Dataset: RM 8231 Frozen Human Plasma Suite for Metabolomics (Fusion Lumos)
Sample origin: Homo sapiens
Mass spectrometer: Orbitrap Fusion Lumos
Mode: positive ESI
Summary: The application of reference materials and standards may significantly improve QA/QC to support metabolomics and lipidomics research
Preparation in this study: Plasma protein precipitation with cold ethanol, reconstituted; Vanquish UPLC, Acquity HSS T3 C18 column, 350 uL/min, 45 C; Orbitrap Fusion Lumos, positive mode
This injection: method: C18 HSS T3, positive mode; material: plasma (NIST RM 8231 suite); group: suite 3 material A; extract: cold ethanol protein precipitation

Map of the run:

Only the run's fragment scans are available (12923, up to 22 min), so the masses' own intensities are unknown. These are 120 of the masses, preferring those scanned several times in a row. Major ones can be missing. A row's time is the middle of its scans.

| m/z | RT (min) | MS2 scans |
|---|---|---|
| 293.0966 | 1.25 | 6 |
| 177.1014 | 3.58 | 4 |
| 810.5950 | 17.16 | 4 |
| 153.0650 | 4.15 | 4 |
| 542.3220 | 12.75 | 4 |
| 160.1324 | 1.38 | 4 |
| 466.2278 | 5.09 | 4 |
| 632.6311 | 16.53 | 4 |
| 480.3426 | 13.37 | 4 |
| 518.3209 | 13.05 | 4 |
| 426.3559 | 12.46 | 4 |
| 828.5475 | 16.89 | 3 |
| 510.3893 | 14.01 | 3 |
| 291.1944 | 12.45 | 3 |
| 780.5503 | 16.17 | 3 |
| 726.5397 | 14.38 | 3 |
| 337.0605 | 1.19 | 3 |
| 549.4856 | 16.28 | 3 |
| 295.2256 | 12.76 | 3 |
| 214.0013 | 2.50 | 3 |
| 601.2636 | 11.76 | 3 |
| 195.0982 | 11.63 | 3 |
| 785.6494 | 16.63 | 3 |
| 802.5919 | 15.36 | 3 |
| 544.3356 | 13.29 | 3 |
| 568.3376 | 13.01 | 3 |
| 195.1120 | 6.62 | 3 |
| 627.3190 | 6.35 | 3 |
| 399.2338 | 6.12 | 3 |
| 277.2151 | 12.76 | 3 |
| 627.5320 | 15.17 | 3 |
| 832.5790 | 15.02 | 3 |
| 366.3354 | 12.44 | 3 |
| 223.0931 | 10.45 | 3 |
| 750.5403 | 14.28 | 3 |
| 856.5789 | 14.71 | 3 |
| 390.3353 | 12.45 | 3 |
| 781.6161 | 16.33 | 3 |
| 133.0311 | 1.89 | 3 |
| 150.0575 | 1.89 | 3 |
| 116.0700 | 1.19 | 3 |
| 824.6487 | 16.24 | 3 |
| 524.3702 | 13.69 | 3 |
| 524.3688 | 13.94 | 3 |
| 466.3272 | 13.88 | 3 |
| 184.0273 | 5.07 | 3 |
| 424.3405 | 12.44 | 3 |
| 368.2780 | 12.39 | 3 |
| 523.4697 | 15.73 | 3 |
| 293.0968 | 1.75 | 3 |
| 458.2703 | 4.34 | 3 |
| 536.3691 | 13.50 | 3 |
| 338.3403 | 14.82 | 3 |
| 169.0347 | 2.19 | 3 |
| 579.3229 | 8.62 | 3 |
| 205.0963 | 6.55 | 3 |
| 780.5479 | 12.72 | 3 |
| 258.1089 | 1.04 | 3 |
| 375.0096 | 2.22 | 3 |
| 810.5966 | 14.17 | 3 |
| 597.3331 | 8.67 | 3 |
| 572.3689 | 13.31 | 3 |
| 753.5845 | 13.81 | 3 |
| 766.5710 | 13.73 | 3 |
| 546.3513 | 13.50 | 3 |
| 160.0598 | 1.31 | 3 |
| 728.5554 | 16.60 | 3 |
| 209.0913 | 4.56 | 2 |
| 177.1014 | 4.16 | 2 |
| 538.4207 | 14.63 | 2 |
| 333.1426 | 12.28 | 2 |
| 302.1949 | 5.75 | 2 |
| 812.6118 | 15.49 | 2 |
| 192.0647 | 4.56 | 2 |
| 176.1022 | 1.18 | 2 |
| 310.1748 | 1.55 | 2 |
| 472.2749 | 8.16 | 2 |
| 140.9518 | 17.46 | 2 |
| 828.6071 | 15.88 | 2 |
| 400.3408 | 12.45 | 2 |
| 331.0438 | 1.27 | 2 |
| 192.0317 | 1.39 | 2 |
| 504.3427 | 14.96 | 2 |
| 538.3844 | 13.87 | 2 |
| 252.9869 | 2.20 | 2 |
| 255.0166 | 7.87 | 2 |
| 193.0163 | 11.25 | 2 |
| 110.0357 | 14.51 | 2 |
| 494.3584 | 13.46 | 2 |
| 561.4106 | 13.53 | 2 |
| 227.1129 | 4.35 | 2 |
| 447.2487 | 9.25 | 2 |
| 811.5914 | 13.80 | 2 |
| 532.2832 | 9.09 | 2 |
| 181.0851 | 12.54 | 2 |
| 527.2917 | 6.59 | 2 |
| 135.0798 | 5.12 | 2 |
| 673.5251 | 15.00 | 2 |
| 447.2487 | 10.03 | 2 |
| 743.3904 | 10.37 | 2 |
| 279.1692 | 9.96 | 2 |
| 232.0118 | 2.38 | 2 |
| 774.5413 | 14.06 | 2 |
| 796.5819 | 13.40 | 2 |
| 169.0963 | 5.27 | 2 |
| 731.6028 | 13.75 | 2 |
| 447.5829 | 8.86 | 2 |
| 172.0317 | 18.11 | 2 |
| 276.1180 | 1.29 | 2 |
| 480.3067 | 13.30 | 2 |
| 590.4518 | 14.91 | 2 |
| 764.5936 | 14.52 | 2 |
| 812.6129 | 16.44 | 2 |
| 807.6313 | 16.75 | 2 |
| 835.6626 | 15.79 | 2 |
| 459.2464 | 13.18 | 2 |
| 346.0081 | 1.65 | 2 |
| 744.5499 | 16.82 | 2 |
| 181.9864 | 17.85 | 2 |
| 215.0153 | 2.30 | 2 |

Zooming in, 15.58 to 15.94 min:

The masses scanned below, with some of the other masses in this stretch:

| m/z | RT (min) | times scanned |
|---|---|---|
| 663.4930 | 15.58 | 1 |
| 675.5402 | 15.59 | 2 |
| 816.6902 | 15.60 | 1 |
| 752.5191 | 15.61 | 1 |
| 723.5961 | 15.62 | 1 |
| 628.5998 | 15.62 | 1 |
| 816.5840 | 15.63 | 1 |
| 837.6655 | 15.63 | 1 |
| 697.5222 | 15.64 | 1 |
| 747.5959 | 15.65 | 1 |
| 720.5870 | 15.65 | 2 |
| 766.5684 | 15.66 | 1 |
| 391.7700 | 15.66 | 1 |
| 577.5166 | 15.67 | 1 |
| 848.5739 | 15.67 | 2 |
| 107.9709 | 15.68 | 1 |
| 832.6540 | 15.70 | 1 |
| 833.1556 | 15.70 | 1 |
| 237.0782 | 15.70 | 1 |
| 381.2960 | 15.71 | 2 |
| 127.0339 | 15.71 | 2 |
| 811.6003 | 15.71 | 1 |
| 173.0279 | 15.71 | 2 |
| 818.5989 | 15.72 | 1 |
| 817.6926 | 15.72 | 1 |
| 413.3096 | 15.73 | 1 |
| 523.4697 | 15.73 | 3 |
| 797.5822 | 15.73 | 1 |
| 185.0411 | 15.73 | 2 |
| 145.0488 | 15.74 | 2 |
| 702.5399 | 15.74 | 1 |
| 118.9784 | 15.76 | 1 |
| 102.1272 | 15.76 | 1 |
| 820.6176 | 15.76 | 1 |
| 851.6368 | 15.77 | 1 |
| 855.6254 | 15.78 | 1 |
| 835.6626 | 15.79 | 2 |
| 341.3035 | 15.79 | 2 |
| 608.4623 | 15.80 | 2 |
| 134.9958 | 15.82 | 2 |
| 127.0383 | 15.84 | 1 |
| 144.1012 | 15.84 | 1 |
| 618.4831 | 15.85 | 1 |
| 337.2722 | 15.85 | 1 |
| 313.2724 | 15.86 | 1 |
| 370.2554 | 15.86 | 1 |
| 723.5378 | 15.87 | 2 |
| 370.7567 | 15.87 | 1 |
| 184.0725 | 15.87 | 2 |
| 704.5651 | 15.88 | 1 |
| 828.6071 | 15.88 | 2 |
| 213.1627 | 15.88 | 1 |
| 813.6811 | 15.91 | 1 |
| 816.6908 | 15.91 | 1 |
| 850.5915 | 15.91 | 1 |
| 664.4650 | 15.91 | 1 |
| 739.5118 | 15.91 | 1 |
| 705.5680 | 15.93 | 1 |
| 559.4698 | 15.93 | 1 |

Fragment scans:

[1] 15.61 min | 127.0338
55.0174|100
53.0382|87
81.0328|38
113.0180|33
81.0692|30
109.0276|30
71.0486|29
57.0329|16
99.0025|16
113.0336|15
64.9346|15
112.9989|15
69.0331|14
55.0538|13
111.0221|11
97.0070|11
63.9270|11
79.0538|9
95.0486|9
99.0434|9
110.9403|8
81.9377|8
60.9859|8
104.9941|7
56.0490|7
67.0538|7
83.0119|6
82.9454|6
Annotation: Losses from the precursor: C2H4 to 99.0025. Fragments with one fitting formula: 67.0538 C5H7+, 53.0382 C4H5+. No formula scored well. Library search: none.

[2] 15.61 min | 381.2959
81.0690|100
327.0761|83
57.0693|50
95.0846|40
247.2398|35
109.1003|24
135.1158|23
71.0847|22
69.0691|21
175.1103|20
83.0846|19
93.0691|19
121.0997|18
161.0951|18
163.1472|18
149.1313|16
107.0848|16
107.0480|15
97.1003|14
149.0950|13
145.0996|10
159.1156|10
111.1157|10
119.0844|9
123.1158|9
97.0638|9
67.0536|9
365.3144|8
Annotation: Probably MG 18:0, C21H42O4, as [M+Na]+. Another ion of the same compound would help confirm this.
Assigned peaks:
m/z 57.0693 C4H9+
m/z 67.0536 C5H7+
m/z 69.0691 C5H9+
m/z 71.0847 C5H11+
m/z 81.0690 C6H9+
m/z 83.0846 C6H11+
m/z 93.0691 C7H9+
m/z 95.0846 C7H11+
m/z 97.0638 C6H9O+
m/z 97.1003 C7H13+
m/z 107.0480 C7H7O+
m/z 107.0848 C8H11+
m/z 109.1003 C8H13+
m/z 111.1157 C8H15+
m/z 119.0844 C9H11+
m/z 121.0997 C9H13+
m/z 123.1158 C9H15+
m/z 135.1158 C10H15+
m/z 145.0996 C11H13+
m/z 149.0950 C10H13O+
m/z 149.1313 C11H17+
m/z 159.1156 C12H15+
m/z 163.1472 C12H19+
m/z 247.2398 C18H31+

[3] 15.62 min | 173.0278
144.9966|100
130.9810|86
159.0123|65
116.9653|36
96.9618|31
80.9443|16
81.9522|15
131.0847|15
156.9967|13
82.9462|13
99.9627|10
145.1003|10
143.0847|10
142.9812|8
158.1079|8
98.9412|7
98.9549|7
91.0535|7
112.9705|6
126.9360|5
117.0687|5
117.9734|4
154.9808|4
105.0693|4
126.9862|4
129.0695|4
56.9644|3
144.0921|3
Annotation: Likely inorganic or metal-containing ion. This scan alone may not settle the call.

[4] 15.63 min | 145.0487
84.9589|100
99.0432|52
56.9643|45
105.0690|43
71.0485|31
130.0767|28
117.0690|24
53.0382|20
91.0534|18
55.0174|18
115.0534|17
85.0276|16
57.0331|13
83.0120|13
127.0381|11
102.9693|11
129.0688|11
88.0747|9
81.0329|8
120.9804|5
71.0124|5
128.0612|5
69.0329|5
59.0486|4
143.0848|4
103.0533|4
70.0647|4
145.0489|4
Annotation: The ion is C6H9O4+. Some main peaks are unassigned, so the spectrum may be mixed.

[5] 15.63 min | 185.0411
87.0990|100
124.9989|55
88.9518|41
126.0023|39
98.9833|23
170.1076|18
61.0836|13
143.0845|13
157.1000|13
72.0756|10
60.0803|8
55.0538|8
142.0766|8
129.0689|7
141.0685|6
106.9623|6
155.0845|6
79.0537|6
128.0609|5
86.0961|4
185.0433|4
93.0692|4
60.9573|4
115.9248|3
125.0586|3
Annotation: Ion formula probably C6H10NaO5+. May be an in-source fragment. Some main peaks are unassigned, so the spectrum may be mixed.

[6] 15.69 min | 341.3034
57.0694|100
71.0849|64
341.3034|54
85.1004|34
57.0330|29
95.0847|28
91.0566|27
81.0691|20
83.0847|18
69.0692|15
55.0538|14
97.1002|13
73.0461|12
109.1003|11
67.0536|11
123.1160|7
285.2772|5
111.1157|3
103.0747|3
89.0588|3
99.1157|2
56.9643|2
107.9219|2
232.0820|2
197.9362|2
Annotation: Probably MG 18:0, C21H42O4, as [M+H-H2O]+.
Assigned peaks:
m/z 55.0538 C4H7+
m/z 57.0330 C3H5O+
m/z 57.0694 C4H9+
m/z 67.0536 C5H7+
m/z 69.0692 C5H9+
m/z 71.0849 C5H11+
m/z 81.0691 C6H9+
m/z 83.0847 C6H11+
m/z 85.1004 C6H13+
m/z 95.0847 C7H11+
m/z 97.1002 C7H13+
m/z 109.1003 C8H13+
m/z 123.1160 C9H15+
m/z 285.2772 C18H37O2+ (C3H4O lost)
m/z 341.3034 precursor

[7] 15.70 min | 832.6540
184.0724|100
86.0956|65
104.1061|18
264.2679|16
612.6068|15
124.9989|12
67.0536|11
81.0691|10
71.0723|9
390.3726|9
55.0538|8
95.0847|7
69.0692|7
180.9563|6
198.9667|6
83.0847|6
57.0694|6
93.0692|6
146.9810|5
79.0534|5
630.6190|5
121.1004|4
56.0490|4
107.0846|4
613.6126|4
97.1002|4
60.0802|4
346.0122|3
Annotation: Fragments with one fitting formula: 104.1061 C5H14NO+, 95.0847 C7H11+, 93.0692 C7H9+, 86.0956 C5H12N+, 83.0847 C6H11+, 81.0691 C6H9+, 79.0534 C6H7+, 69.0692 C5H9+, 67.0536 C5H7+, 57.0694 C4H9+, 55.0538 C4H7+. No formula scored well. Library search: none.

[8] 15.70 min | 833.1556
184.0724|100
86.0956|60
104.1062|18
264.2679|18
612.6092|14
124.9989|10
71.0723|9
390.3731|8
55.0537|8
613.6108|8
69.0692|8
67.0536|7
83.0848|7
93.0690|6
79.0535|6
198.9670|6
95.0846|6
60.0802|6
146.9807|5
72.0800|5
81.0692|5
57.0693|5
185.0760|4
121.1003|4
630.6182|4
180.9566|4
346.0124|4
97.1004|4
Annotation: Fragments with one fitting formula: 104.1062 C5H14NO+, 95.0846 C7H11+, 93.0690 C7H9+, 86.0956 C5H12N+, 83.0848 C6H11+, 79.0535 C6H7+, 72.0800 C4H10N+, 69.0692 C5H9+, 67.0536 C5H7+, 60.0802 C3H10N+, 55.0537 C4H7+. No formula scored well. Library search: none.

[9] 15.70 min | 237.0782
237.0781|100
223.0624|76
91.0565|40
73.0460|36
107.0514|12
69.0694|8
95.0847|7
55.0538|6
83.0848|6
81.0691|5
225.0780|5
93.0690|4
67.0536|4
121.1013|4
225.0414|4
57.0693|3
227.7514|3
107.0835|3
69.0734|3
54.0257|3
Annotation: Likely siloxane background ion.

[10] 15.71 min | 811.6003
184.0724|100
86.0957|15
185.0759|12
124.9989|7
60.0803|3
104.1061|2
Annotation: Probably PC 38:4, C46H84NO8P, as [M+H]+. The selected precursor is its M+1 isotope peak.

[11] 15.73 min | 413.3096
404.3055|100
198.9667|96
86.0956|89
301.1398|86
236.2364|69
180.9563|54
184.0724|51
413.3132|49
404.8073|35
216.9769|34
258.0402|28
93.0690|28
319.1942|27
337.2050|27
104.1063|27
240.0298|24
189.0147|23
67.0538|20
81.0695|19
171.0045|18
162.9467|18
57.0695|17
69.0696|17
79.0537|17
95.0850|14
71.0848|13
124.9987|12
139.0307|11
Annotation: Fragments with one fitting formula: 104.1063 C5H14NO+, 95.0850 C7H11+, 93.0690 C7H9+, 86.0956 C5H12N+, 81.0695 C6H9+, 79.0537 C6H7+, 71.0848 C5H11+, 69.0696 C5H9+, 67.0538 C5H7+, 57.0695 C4H9+. No formula scored well. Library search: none.

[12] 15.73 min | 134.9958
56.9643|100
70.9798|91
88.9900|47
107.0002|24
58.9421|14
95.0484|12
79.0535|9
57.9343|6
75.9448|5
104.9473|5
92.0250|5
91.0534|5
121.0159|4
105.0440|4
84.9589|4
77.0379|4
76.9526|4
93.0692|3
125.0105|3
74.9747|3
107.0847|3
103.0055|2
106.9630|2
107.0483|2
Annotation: Likely calcium adduct ion: CaC2H7O4+.

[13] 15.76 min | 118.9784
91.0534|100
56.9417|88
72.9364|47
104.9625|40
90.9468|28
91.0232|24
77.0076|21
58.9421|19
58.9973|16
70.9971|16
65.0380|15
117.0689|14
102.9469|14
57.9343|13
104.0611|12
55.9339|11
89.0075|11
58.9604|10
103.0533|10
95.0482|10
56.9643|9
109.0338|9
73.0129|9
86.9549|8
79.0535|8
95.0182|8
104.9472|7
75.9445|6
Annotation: Likely iron adduct ion: FeC2H7O2+.

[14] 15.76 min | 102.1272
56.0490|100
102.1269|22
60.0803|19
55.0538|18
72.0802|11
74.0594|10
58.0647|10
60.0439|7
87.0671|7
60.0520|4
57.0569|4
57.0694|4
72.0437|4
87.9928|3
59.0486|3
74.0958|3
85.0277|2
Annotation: Ion C6H16N+, likely [M+H]+ of C6H15N; structure open.

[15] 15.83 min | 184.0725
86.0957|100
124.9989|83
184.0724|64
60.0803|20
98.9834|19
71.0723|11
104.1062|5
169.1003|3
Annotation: The ion is C5H15NO4P+. May be an in-source fragment.
Assigned peaks:
m/z 60.0803 C3H10N+
m/z 86.0957 C5H12N+ (H3PO4 lost)
m/z 98.9834 H4O4P+ (C5H11N lost)
m/z 104.1062 C5H14NO+ (HPO3 lost)
m/z 124.9989 C2H6O4P+ (C3H9N lost)
m/z 184.0724 precursor

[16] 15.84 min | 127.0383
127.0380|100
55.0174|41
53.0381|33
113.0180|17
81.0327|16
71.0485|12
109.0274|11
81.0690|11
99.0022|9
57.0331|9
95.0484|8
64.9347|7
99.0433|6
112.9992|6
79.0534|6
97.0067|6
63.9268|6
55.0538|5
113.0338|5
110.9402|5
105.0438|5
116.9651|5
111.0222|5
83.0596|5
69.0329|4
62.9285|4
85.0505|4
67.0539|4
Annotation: The ion is C6H7O3+.
Assigned peaks:
m/z 53.0381 C4H5+ (C2H2O3 lost)
m/z 55.0174 C3H3O+ (C3H4O2 lost)
m/z 55.0538 C4H7+ (C2O3 lost)
m/z 57.0331 C3H5O+ (C3H2O2 lost)
m/z 69.0329 C4H5O+ (C2H2O2 lost)
m/z 71.0485 C4H7O+ (C2O2 lost)
m/z 81.0327 C5H5O+ (CH2O2 lost)
m/z 99.0433 C5H7O2+ (CO lost)
m/z 109.0274 C6H5O2+ (H2O lost)
m/z 127.0380 precursor

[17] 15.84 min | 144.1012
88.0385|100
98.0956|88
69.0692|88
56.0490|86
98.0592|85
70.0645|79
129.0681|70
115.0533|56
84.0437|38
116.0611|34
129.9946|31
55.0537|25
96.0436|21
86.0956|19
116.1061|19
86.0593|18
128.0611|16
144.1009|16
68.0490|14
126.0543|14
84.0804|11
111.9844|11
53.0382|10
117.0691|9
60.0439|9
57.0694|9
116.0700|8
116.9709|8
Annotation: The ion is C7H14NO2+.
Assigned peaks:
m/z 53.0382 C4H5+ (C3H9NO2 lost)
m/z 55.0537 C4H7+ (C3H7NO2 lost)
m/z 56.0490 C3H6N+ (C4H8O2 lost)
m/z 57.0694 C4H9+ (C3H5NO2 lost)
m/z 60.0439 C2H6NO+ (C5H8O lost)
m/z 68.0490 C4H6N+ (C3H8O2 lost)
m/z 69.0692 C5H9+ (C2H5NO2 lost)
m/z 70.0645 C4H8N+ (C3H6O2 lost)
m/z 84.0437 C4H6NO+ (C3H8O lost)
m/z 84.0804 C5H10N+ (C2H4O2 lost)
m/z 86.0593 C4H8NO+ (C3H6O lost)
m/z 86.0956 C5H12N+ (C2H2O2 lost)
m/z 88.0385 C3H6NO2+ (C4H8 lost)
m/z 96.0436 C5H6NO+
m/z 98.0592 C5H8NO+ (C2H6O lost)
m/z 98.0956 C6H12N+ (CH2O2 lost)
m/z 116.0700 C5H10NO2+ (C2H4 lost)
m/z 116.1061 C6H14NO+ (CO lost)
m/z 144.1009 precursor

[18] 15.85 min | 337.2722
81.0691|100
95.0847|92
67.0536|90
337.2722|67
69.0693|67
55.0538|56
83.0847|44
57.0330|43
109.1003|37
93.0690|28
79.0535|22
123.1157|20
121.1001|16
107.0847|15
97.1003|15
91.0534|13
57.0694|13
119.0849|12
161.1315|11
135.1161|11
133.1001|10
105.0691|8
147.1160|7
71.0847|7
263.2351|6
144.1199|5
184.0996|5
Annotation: The ion is C21H37O3+.
Assigned peaks:
m/z 55.0538 C4H7+
m/z 57.0330 C3H5O+
m/z 57.0694 C4H9+
m/z 67.0536 C5H7+
m/z 69.0693 C5H9+
m/z 71.0847 C5H11+
m/z 79.0535 C6H7+
m/z 81.0691 C6H9+
m/z 83.0847 C6H11+
m/z 91.0534 C7H7+
m/z 93.0690 C7H9+
m/z 95.0847 C7H11+
m/z 97.1003 C7H13+
m/z 105.0691 C8H9+
m/z 107.0847 C8H11+
m/z 109.1003 C8H13+
m/z 119.0849 C9H11+
m/z 121.1001 C9H13+
m/z 123.1157 C9H15+
m/z 133.1001 C10H13+
m/z 135.1161 C10H15+
m/z 147.1160 C11H15+
m/z 161.1315 C12H17+
m/z 263.2351 C18H31O+ (C3H6O2 lost)
m/z 337.2722 precursor

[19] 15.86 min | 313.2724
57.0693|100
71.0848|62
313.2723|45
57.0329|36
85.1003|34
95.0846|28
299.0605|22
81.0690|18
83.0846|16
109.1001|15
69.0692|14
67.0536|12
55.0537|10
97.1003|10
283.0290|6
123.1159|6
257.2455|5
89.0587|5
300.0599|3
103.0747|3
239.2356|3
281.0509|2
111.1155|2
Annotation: [M+H-H2O]+ of MG 16:0, C19H38O4.
Assigned peaks:
m/z 55.0537 C4H7+
m/z 57.0329 C3H5O+
m/z 57.0693 C4H9+
m/z 67.0536 C5H7+
m/z 69.0692 C5H9+
m/z 71.0848 C5H11+
m/z 81.0690 C6H9+
m/z 83.0846 C6H11+
m/z 85.1003 C6H13+
m/z 95.0846 C7H11+
m/z 97.1003 C7H13+
m/z 109.1001 C8H13+
m/z 123.1159 C9H15+
m/z 257.2455 C16H33O2+ (C3H4O lost)
m/z 313.2723 precursor

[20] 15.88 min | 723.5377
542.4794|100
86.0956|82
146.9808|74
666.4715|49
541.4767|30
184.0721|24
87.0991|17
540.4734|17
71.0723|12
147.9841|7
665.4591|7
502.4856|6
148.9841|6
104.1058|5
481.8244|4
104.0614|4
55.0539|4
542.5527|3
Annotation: Ion C39H77N2NaO6P+, likely [M+Na]+ of C39H77N2O6P; structure open. Class: Sphingolipids.
Assigned peaks:
m/z 86.0956 C5H12N+
m/z 104.1058 C5H14NO+
m/z 146.9808 C2H5NaO4P+
m/z 540.4734 C36H62NO2+
m/z 665.4591 C35H67N2NaO6P+ (C4H10 lost)

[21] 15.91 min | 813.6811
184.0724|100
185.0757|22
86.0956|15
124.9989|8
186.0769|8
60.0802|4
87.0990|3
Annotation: Fragments are those of a sphingomyelin. Mass fits SM 42:2;O2, C47H93N2O6P, as [M+H]+.
Assigned peaks:
m/z 86.0956 C5H12N+
m/z 124.9989 C2H6O4P+
m/z 184.0724 C5H15NO4P+

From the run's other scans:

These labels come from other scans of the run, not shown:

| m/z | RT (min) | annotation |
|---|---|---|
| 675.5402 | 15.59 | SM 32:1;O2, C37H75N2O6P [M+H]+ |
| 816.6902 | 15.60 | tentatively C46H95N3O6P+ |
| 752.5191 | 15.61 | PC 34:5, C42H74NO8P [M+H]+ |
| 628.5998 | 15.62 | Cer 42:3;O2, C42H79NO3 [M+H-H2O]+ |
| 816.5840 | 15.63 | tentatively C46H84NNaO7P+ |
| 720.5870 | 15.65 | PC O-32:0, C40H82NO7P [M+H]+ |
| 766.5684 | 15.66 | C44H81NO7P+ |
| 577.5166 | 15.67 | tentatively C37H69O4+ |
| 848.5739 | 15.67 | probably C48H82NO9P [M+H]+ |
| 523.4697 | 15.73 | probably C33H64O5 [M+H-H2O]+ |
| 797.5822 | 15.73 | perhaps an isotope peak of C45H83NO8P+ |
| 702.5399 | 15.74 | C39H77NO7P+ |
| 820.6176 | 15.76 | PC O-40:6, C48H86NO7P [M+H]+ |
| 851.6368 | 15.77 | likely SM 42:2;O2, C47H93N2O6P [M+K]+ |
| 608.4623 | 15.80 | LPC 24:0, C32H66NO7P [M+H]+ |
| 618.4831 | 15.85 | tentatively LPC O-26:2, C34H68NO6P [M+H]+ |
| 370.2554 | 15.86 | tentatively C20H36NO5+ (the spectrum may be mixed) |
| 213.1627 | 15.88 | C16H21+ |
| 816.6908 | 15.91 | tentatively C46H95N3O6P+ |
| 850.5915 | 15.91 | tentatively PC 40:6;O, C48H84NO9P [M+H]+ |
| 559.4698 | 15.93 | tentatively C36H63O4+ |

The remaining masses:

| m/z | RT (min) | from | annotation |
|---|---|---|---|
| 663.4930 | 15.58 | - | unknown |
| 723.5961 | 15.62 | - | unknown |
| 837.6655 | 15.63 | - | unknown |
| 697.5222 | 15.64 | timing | probably [M+Na]+ of the molecule that gives 675.5402 (SM 32:1;O2) |
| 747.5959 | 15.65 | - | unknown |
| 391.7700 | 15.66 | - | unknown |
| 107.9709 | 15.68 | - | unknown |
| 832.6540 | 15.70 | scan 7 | unknown |
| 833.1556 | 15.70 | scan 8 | unknown |
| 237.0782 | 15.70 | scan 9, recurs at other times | probably a siloxane background ion (perhaps background, or a peak's tail) |
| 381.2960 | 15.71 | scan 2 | likely MG 18:0, C21H42O4 [M+Na]+ |
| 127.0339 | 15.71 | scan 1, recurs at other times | unknown (perhaps background, or a peak's tail) |
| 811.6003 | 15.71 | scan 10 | perhaps an isotope peak of C46H85NO8P+ |
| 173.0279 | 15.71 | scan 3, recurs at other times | probably an inorganic or metal-containing ion (perhaps background, or a peak's tail) |
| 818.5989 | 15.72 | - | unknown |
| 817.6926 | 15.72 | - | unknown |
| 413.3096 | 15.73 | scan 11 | unknown |
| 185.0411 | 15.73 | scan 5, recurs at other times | tentatively C6H10NaO5+ (the spectrum may be mixed) (perhaps background, or a peak's tail) |
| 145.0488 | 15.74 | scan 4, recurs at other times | probably C6H9O4+ (the spectrum may be mixed) (perhaps background, or a peak's tail) |
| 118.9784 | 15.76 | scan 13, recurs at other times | probably an iron adduct ion (perhaps background, or a peak's tail) |
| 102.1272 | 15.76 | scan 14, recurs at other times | probably C6H15N [M+H]+ (perhaps background, or a peak's tail) |
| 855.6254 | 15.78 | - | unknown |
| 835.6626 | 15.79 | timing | probably [M+Na]+ of the molecule that gives 851.6368 (likely SM 42:2;O2) |
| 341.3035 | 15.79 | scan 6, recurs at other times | likely MG 18:0, C21H42O4 [M+H-H2O]+ (perhaps background, or a peak's tail) |
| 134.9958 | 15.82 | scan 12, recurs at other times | probably a calcium adduct ion (perhaps background, or a peak's tail) |
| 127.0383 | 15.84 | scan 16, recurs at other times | C6H7O3+ (perhaps background, or a peak's tail) |
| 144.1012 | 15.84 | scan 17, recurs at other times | C7H14NO2+ (perhaps background, or a peak's tail) |
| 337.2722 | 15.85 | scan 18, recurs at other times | C21H37O3+ (perhaps background, or a peak's tail) |
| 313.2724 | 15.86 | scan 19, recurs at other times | MG 16:0, C19H38O4 [M+H-H2O]+ (perhaps background, or a peak's tail) |
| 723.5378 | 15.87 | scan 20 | probably C39H77N2O6P [M+Na]+ |
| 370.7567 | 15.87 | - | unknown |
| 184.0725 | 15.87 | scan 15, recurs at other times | C5H15NO4P+ (perhaps background, or a peak's tail) |
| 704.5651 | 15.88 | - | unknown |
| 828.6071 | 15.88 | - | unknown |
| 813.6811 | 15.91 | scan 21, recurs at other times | SM 42:2;O2, C47H93N2O6P [M+H]+ (perhaps background, or a peak's tail) |
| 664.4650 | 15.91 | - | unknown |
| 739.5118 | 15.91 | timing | probably [M+K]+ of the molecule that gives 723.5378 (C39H77N2O6P) |
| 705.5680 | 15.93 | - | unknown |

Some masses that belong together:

- At 15.59 min, 2 masses probably come from one molecule, SM 32:1;O2 (C37H75N2O6P): 675.5402 [M+H]+ and 697.5222 [M+Na]+.
- At 15.77 min, 2 masses probably come from one molecule, likely SM 42:2;O2 (C47H93N2O6P): 851.6368 [M+K]+ and 835.6626 [M+Na]+.
- At 15.87 min, 2 masses probably come from one molecule, C39H77N2O6P: 723.5378 [M+Na]+ and 739.5118 [M+K]+.